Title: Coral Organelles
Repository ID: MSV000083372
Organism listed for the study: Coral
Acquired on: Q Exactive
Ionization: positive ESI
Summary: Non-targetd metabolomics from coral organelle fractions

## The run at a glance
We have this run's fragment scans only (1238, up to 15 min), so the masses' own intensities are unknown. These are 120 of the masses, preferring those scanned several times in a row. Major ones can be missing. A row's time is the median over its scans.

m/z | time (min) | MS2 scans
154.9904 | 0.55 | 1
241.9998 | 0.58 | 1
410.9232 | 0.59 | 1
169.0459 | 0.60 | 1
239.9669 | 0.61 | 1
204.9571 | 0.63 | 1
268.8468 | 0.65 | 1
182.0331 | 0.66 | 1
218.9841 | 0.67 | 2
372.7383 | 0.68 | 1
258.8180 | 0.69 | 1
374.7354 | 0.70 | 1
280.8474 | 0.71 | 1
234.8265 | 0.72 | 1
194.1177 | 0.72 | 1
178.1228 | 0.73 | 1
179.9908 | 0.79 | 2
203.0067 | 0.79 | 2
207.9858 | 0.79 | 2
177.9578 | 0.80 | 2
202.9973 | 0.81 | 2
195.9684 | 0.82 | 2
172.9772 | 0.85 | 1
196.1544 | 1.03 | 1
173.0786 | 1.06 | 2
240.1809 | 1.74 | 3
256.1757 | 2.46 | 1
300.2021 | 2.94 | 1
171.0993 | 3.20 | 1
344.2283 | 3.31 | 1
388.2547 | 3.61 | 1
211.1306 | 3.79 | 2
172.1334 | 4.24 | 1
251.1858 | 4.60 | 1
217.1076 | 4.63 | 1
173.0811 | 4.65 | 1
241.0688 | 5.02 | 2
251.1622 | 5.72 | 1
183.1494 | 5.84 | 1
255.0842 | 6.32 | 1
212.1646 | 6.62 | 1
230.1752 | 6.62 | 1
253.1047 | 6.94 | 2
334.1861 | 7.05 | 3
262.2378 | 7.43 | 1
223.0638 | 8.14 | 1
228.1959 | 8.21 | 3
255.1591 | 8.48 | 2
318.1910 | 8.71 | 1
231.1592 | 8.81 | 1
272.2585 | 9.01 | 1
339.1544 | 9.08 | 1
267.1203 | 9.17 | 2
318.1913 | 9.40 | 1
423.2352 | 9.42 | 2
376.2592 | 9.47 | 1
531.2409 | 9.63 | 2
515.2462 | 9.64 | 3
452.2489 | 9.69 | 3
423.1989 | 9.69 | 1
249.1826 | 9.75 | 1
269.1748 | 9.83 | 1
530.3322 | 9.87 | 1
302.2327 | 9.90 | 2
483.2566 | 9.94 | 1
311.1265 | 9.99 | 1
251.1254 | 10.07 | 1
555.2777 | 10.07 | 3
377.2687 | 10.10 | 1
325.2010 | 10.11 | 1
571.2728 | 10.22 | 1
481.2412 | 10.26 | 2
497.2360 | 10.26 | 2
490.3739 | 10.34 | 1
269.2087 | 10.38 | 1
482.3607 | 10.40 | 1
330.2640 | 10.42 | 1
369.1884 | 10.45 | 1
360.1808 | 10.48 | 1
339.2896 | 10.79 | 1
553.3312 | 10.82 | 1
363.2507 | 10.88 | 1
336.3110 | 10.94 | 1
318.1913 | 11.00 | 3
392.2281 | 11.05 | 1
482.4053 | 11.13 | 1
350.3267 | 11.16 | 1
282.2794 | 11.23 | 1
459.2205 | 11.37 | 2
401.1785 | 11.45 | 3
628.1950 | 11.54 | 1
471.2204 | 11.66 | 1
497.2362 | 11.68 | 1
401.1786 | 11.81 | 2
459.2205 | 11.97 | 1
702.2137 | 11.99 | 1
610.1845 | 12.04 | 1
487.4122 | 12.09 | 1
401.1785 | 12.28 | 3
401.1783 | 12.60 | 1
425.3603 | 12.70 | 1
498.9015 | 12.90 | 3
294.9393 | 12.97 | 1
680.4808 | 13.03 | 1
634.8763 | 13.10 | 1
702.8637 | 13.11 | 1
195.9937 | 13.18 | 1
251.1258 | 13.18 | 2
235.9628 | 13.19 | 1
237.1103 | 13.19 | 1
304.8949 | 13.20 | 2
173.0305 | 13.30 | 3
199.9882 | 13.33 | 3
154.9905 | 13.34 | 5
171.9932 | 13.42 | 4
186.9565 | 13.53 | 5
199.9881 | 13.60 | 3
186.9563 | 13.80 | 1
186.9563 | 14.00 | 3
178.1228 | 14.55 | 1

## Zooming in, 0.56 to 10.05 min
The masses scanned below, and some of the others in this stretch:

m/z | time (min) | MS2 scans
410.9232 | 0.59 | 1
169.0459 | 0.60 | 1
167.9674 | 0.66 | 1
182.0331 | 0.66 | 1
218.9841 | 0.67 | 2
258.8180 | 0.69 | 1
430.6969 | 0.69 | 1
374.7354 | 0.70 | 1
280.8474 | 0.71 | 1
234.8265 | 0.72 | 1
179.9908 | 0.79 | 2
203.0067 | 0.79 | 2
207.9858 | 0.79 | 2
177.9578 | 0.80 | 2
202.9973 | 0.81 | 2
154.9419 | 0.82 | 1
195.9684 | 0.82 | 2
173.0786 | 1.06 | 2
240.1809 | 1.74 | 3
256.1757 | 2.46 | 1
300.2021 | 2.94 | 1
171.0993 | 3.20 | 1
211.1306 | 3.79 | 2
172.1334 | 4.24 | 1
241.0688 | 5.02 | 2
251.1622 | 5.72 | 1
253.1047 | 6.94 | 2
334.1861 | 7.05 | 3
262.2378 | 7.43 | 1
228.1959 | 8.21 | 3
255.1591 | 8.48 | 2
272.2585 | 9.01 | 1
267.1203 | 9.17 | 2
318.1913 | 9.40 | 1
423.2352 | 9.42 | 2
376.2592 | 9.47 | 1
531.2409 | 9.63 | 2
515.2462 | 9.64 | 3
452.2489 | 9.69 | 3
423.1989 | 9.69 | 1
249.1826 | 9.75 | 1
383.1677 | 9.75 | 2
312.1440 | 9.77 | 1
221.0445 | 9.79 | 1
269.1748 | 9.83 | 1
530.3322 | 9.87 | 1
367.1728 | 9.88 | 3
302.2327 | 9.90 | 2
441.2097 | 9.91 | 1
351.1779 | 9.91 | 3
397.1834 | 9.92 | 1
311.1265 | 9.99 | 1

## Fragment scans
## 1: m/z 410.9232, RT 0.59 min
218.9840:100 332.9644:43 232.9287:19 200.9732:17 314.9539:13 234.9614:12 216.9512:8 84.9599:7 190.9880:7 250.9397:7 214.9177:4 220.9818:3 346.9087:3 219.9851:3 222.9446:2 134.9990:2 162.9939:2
Likely inorganic or metal-containing ion. (p = 0.80)

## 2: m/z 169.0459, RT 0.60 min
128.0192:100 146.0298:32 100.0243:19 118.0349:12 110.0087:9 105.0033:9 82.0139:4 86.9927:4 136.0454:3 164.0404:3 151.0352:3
Reads as magnesium adduct ion (MgC5H9N2O3+). (p = 0.93)

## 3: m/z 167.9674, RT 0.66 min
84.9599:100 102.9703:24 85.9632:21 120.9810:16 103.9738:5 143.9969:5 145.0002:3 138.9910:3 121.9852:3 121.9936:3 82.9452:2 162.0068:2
Likely inorganic or metal-containing ion. (p = 0.80)

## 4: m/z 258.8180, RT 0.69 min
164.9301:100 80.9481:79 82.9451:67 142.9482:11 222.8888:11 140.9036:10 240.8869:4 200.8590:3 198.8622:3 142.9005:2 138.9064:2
Likely inorganic or metal-containing ion. (p = 0.80)

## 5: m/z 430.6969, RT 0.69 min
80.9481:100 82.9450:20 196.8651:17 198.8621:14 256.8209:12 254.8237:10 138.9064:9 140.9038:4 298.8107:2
Likely inorganic or metal-containing ion. (p = 0.80)

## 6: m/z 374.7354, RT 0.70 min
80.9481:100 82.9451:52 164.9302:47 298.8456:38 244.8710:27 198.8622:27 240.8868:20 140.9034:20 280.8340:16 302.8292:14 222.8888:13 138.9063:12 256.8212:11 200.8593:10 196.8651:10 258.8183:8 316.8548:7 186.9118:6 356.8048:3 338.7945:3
Likely inorganic or metal-containing ion. (p = 0.80)

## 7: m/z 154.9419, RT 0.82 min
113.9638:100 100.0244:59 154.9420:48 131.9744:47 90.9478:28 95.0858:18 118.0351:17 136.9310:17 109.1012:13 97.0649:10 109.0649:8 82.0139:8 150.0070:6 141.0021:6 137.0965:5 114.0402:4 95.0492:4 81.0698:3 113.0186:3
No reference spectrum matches. No formula scored well. Neutral losses: H2O to 136.9310.

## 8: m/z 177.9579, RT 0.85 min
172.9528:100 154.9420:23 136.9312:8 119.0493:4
Likely inorganic or metal-containing ion. (p = 0.80)

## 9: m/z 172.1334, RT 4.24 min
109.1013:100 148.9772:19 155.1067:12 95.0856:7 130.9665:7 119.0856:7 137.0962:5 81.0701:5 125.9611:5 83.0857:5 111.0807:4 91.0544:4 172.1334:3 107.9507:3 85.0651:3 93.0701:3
C9H18NO2+; most likely C9H14O2 as [M+NH4]+. No structure assigned. (p = 0.82).
Peak formulas, by exact mass:
  81.0701 = C6H9+ (loss of C3H9NO2)
  83.0857 = C6H11+ (loss of C3H7NO2)
  95.0856 = C7H11+ (loss of C2H7NO2)
  109.1013 = C8H13+ (loss of CH5NO2)
  111.0807 = C7H11O+ (loss of C2H7NO)
  119.0856 = C9H11+ (loss of 2 H2O + NH3)
  137.0962 = C9H13O+ (loss of H2O + NH3)
  155.1067 = C9H15O2+ (loss of NH3)
  172.1334 = C9H18NO2+ precursor

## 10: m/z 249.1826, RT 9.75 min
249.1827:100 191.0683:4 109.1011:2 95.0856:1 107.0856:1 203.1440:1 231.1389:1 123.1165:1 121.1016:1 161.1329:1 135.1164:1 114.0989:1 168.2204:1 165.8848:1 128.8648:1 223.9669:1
Ion formula C14H26NaO2+; adduct and structure open. This ion alone may not settle the call.

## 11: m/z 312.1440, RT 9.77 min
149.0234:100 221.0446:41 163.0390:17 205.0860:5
C15H22NO6+; most likely C15H18O6 as [M+NH4]+. No structure assigned. (p = 0.88). Class: Benzene and substituted derivatives.
Peak formulas, by exact mass:
  149.0234 = C8H5O3+
  163.0390 = C9H7O3+
  205.0860 = C12H13O3+

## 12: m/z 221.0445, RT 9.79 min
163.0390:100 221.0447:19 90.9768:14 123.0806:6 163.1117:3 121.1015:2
Best ion formula, uncertain: C11H9O5+. (p = 0.66).
Peak formulas, by exact mass:
  163.0390 = C9H7O3+ (loss of C2H2O2)
  221.0447 = C11H9O5+ precursor

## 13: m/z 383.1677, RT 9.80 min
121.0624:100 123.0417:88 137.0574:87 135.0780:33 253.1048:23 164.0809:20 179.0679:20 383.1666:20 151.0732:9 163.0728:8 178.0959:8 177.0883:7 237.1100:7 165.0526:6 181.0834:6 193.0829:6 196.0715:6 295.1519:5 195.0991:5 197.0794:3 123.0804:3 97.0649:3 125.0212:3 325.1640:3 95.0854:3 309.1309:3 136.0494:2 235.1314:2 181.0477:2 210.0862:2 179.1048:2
C17H28NaO8+; most likely C17H28O8 as [M+Na]+. No structure assigned. (p = 0.81).
Peak formulas, by exact mass:
  121.0624 = C6H10NaO+
  135.0780 = C7H12NaO+
  151.0732 = C7H12NaO2+
  163.0728 = C8H12NaO2+
  165.0526 = C7H10NaO3+
  177.0883 = C9H14NaO2+
  181.0834 = C8H14NaO3+
  193.0829 = C9H14NaO3+
  195.0991 = C9H16NaO3+
  253.1048 = C11H18NaO5+
  295.1519 = C14H24NaO5+ (loss of C3H4O3)
  383.1666 = C17H28NaO8+ precursor

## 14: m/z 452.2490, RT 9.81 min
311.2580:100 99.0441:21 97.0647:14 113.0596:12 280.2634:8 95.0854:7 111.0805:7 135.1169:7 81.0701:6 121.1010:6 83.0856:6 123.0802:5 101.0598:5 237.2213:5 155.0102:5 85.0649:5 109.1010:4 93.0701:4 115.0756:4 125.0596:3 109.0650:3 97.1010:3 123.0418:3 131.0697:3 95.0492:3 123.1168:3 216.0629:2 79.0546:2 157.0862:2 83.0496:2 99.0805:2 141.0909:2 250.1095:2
C20H38NO10+; most likely C20H34O10 as [M+NH4]+. No structure assigned. This scan alone may not settle the call. (p = 0.71).
Peak formulas, by exact mass:
  81.0701 = C6H9+
  83.0856 = C6H11+
  85.0649 = C5H9O+
  95.0854 = C7H11+
  97.0647 = C6H9O+
  99.0441 = C5H7O2+
  101.0598 = C5H9O2+
  109.1010 = C8H13+
  111.0805 = C7H11O+
  113.0596 = C6H9O2+
  121.1010 = C9H13+
  135.1169 = C10H15+
  237.2213 = C16H29O+
  311.2580 = C19H35O3+

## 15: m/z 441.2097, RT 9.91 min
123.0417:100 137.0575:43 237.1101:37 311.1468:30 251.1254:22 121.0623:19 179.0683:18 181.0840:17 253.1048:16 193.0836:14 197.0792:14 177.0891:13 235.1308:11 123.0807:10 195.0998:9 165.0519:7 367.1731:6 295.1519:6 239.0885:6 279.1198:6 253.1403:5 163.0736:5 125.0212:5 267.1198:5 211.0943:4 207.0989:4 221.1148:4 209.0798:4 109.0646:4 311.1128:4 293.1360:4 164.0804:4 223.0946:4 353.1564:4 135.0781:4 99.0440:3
C20H34NaO9+; most likely C20H34O9 as [M+Na]+. No structure assigned. (p = 0.87).
Peak formulas, by exact mass:
  109.0646 = C7H9O+
  121.0623 = C6H10NaO+
  125.0212 = C4H6NaO3+
  163.0736 = C8H12NaO2+
  165.0519 = C7H10NaO3+
  177.0891 = C9H14NaO2+
  181.0840 = C8H14NaO3+
  193.0836 = C9H14NaO3+
  195.0998 = C9H16NaO3+
  197.0792 = C8H14NaO4+
  207.0989 = C10H16NaO3+
  211.0943 = C9H16NaO4+
  221.1148 = C11H18NaO3+
  235.1308 = C12H20NaO3+
  239.0885 = C10H16NaO5+
  251.1254 = C12H20NaO4+
  253.1048 = C11H18NaO5+
  253.1403 = C12H22NaO4+
  267.1198 = C12H20NaO5+
  279.1198 = C13H20NaO5+
  295.1519 = C14H24NaO5+
  311.1468 = C14H24NaO6+
  367.1731 = C17H28NaO7+ (loss of C3H6O2)

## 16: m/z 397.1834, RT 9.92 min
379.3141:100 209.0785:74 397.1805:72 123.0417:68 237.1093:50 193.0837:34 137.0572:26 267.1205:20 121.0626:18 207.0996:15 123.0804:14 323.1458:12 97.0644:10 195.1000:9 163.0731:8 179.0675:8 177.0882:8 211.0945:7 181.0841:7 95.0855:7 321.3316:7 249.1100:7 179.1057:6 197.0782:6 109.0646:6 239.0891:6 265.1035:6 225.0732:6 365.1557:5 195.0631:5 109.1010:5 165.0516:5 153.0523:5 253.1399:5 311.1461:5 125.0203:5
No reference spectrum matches. No formula scored well. Fragments with one fitting formula: 109.1010 C8H13+, 109.0646 C7H9O+, 95.0855 C7H11+.

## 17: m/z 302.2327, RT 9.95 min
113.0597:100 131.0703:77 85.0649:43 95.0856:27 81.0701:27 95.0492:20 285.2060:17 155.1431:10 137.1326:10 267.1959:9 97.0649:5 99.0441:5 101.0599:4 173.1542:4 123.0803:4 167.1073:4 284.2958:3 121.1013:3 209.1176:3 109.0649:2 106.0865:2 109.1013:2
Ion formula C16H32NO4+; adduct and structure open. (p = 1.00).
Peak formulas, by exact mass:
  81.0701 = C6H9+
  85.0649 = C5H9O+
  95.0492 = C6H7O+
  95.0856 = C7H11+
  97.0649 = C6H9O+
  99.0441 = C5H7O2+
  101.0599 = C5H9O2+
  113.0597 = C6H9O2+
  131.0703 = C6H11O3+
  137.1326 = C10H17+
  155.1431 = C10H19O+
  267.1959 = C16H27O3+ (loss of H2O + NH3)
  285.2060 = C16H29O4+ (loss of NH3)

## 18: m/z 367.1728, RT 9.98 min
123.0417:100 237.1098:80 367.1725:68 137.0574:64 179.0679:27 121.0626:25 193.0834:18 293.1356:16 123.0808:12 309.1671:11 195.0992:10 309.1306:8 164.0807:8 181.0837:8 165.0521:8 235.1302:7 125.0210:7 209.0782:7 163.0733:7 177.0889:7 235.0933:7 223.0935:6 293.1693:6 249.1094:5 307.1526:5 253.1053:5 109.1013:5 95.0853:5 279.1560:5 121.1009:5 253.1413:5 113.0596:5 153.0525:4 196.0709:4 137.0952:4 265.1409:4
C17H28NaO7+; most likely C17H28O7 as [M+Na]+. No structure assigned. (p = 0.84).
Peak formulas, by exact mass:
  95.0853 = C7H11+
  109.1013 = C8H13+
  113.0596 = C6H9O2+
  121.0626 = C6H10NaO+
  121.1009 = C9H13+
  125.0210 = C4H6NaO3+
  153.0525 = C6H10NaO3+
  163.0733 = C8H12NaO2+
  165.0521 = C7H10NaO3+
  177.0889 = C9H14NaO2+
  181.0837 = C8H14NaO3+
  193.0834 = C9H14NaO3+
  195.0992 = C9H16NaO3+
  209.0782 = C9H14NaO4+
  223.0935 = C10H16NaO4+
  235.0933 = C11H16NaO4+
  235.1302 = C12H20NaO3+
  249.1094 = C12H18NaO4+
  253.1053 = C11H18NaO5+
  253.1413 = C12H22NaO4+
  279.1560 = C14H24NaO4+ (loss of C3H4O3)
  293.1356 = C14H22NaO5+ (loss of C3H6O2)
  307.1526 = C15H24NaO5+ (loss of C2H4O2)
  309.1306 = C14H22NaO6+ (loss of C3H6O)
  309.1671 = C15H26NaO5+ (loss of C2H2O2)
  367.1725 = C17H28NaO7+ precursor

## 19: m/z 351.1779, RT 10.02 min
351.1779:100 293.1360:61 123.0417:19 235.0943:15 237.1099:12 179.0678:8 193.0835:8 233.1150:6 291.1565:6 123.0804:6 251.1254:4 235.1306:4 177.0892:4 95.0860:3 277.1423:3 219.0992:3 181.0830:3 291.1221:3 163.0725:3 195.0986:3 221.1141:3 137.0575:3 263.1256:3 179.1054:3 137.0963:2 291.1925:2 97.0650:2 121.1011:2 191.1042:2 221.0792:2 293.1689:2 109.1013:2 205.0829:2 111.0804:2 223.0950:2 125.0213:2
C17H28NaO6+; most likely C17H28O6 as [M+Na]+. No structure assigned. (p = 0.87).
Peak formulas, by exact mass:
  95.0860 = C7H11+
  137.0963 = C9H13O+
  163.0725 = C8H12NaO2+
  177.0892 = C9H14NaO2+
  181.0830 = C8H14NaO3+
  193.0835 = C9H14NaO3+
  195.0986 = C9H16NaO3+
  219.0992 = C11H16NaO3+
  221.1141 = C11H18NaO3+
  233.1150 = C12H18NaO3+
  235.0943 = C11H16NaO4+
  235.1306 = C12H20NaO3+
  251.1254 = C12H20NaO4+
  263.1256 = C13H20NaO4+ (loss of C4H8O2)
  277.1423 = C14H22NaO4+ (loss of C3H6O2)
  291.1565 = C15H24NaO4+ (loss of C2H4O2)
  293.1360 = C14H22NaO5+ (loss of C3H6O)
  351.1779 = C17H28NaO6+ precursor

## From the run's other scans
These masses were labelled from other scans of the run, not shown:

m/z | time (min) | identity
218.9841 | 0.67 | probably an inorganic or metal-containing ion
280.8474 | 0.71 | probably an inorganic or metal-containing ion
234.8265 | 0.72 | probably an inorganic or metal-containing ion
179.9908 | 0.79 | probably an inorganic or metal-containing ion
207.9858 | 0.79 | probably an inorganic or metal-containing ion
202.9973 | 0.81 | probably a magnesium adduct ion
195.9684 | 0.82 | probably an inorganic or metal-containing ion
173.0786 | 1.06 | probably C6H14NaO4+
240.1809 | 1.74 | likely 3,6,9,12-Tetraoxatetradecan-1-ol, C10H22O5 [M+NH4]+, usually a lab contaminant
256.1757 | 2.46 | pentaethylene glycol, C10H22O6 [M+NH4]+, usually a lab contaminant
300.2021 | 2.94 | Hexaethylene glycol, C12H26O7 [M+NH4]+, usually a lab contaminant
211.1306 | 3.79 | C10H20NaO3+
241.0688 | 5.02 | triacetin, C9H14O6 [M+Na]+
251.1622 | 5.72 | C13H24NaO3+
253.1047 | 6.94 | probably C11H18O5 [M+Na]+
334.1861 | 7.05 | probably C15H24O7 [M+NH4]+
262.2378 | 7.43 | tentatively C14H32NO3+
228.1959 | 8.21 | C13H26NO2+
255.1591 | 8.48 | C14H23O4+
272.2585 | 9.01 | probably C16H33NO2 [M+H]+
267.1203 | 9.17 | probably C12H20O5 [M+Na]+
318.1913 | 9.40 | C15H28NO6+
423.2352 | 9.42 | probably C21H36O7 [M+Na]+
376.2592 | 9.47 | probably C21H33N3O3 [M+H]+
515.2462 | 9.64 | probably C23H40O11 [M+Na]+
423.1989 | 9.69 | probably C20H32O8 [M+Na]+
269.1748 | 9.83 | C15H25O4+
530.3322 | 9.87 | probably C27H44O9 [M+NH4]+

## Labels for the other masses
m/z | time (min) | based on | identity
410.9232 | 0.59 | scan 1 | probably an inorganic or metal-containing ion
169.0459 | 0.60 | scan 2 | probably a magnesium adduct ion
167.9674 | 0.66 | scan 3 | probably an inorganic or metal-containing ion
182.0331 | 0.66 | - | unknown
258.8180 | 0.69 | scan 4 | probably an inorganic or metal-containing ion
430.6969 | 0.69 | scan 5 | probably an inorganic or metal-containing ion
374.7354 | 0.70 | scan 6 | probably an inorganic or metal-containing ion
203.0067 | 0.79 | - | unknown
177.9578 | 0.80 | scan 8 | probably an inorganic or metal-containing ion
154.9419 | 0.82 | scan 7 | unknown
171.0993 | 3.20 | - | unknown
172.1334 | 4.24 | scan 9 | probably C9H14O2 [M+NH4]+
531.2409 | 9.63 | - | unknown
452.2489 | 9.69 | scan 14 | probably C20H34O10 [M+NH4]+
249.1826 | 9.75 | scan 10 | probably C14H26NaO2+
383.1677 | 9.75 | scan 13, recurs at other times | probably C17H28O8 [M+Na]+ (perhaps background, or a peak's tail)
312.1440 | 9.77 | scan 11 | probably C15H18O6 [M+NH4]+
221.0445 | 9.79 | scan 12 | tentatively C11H9O5+
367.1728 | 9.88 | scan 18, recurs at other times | probably C17H28O7 [M+Na]+ (perhaps background, or a peak's tail)
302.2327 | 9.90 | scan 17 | C16H32NO4+
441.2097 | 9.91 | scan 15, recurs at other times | probably C20H34O9 [M+Na]+ (perhaps background, or a peak's tail)
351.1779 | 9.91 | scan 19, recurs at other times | probably C17H28O6 [M+Na]+ (perhaps background, or a peak's tail)
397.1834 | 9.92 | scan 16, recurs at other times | unknown (perhaps background, or a peak's tail)
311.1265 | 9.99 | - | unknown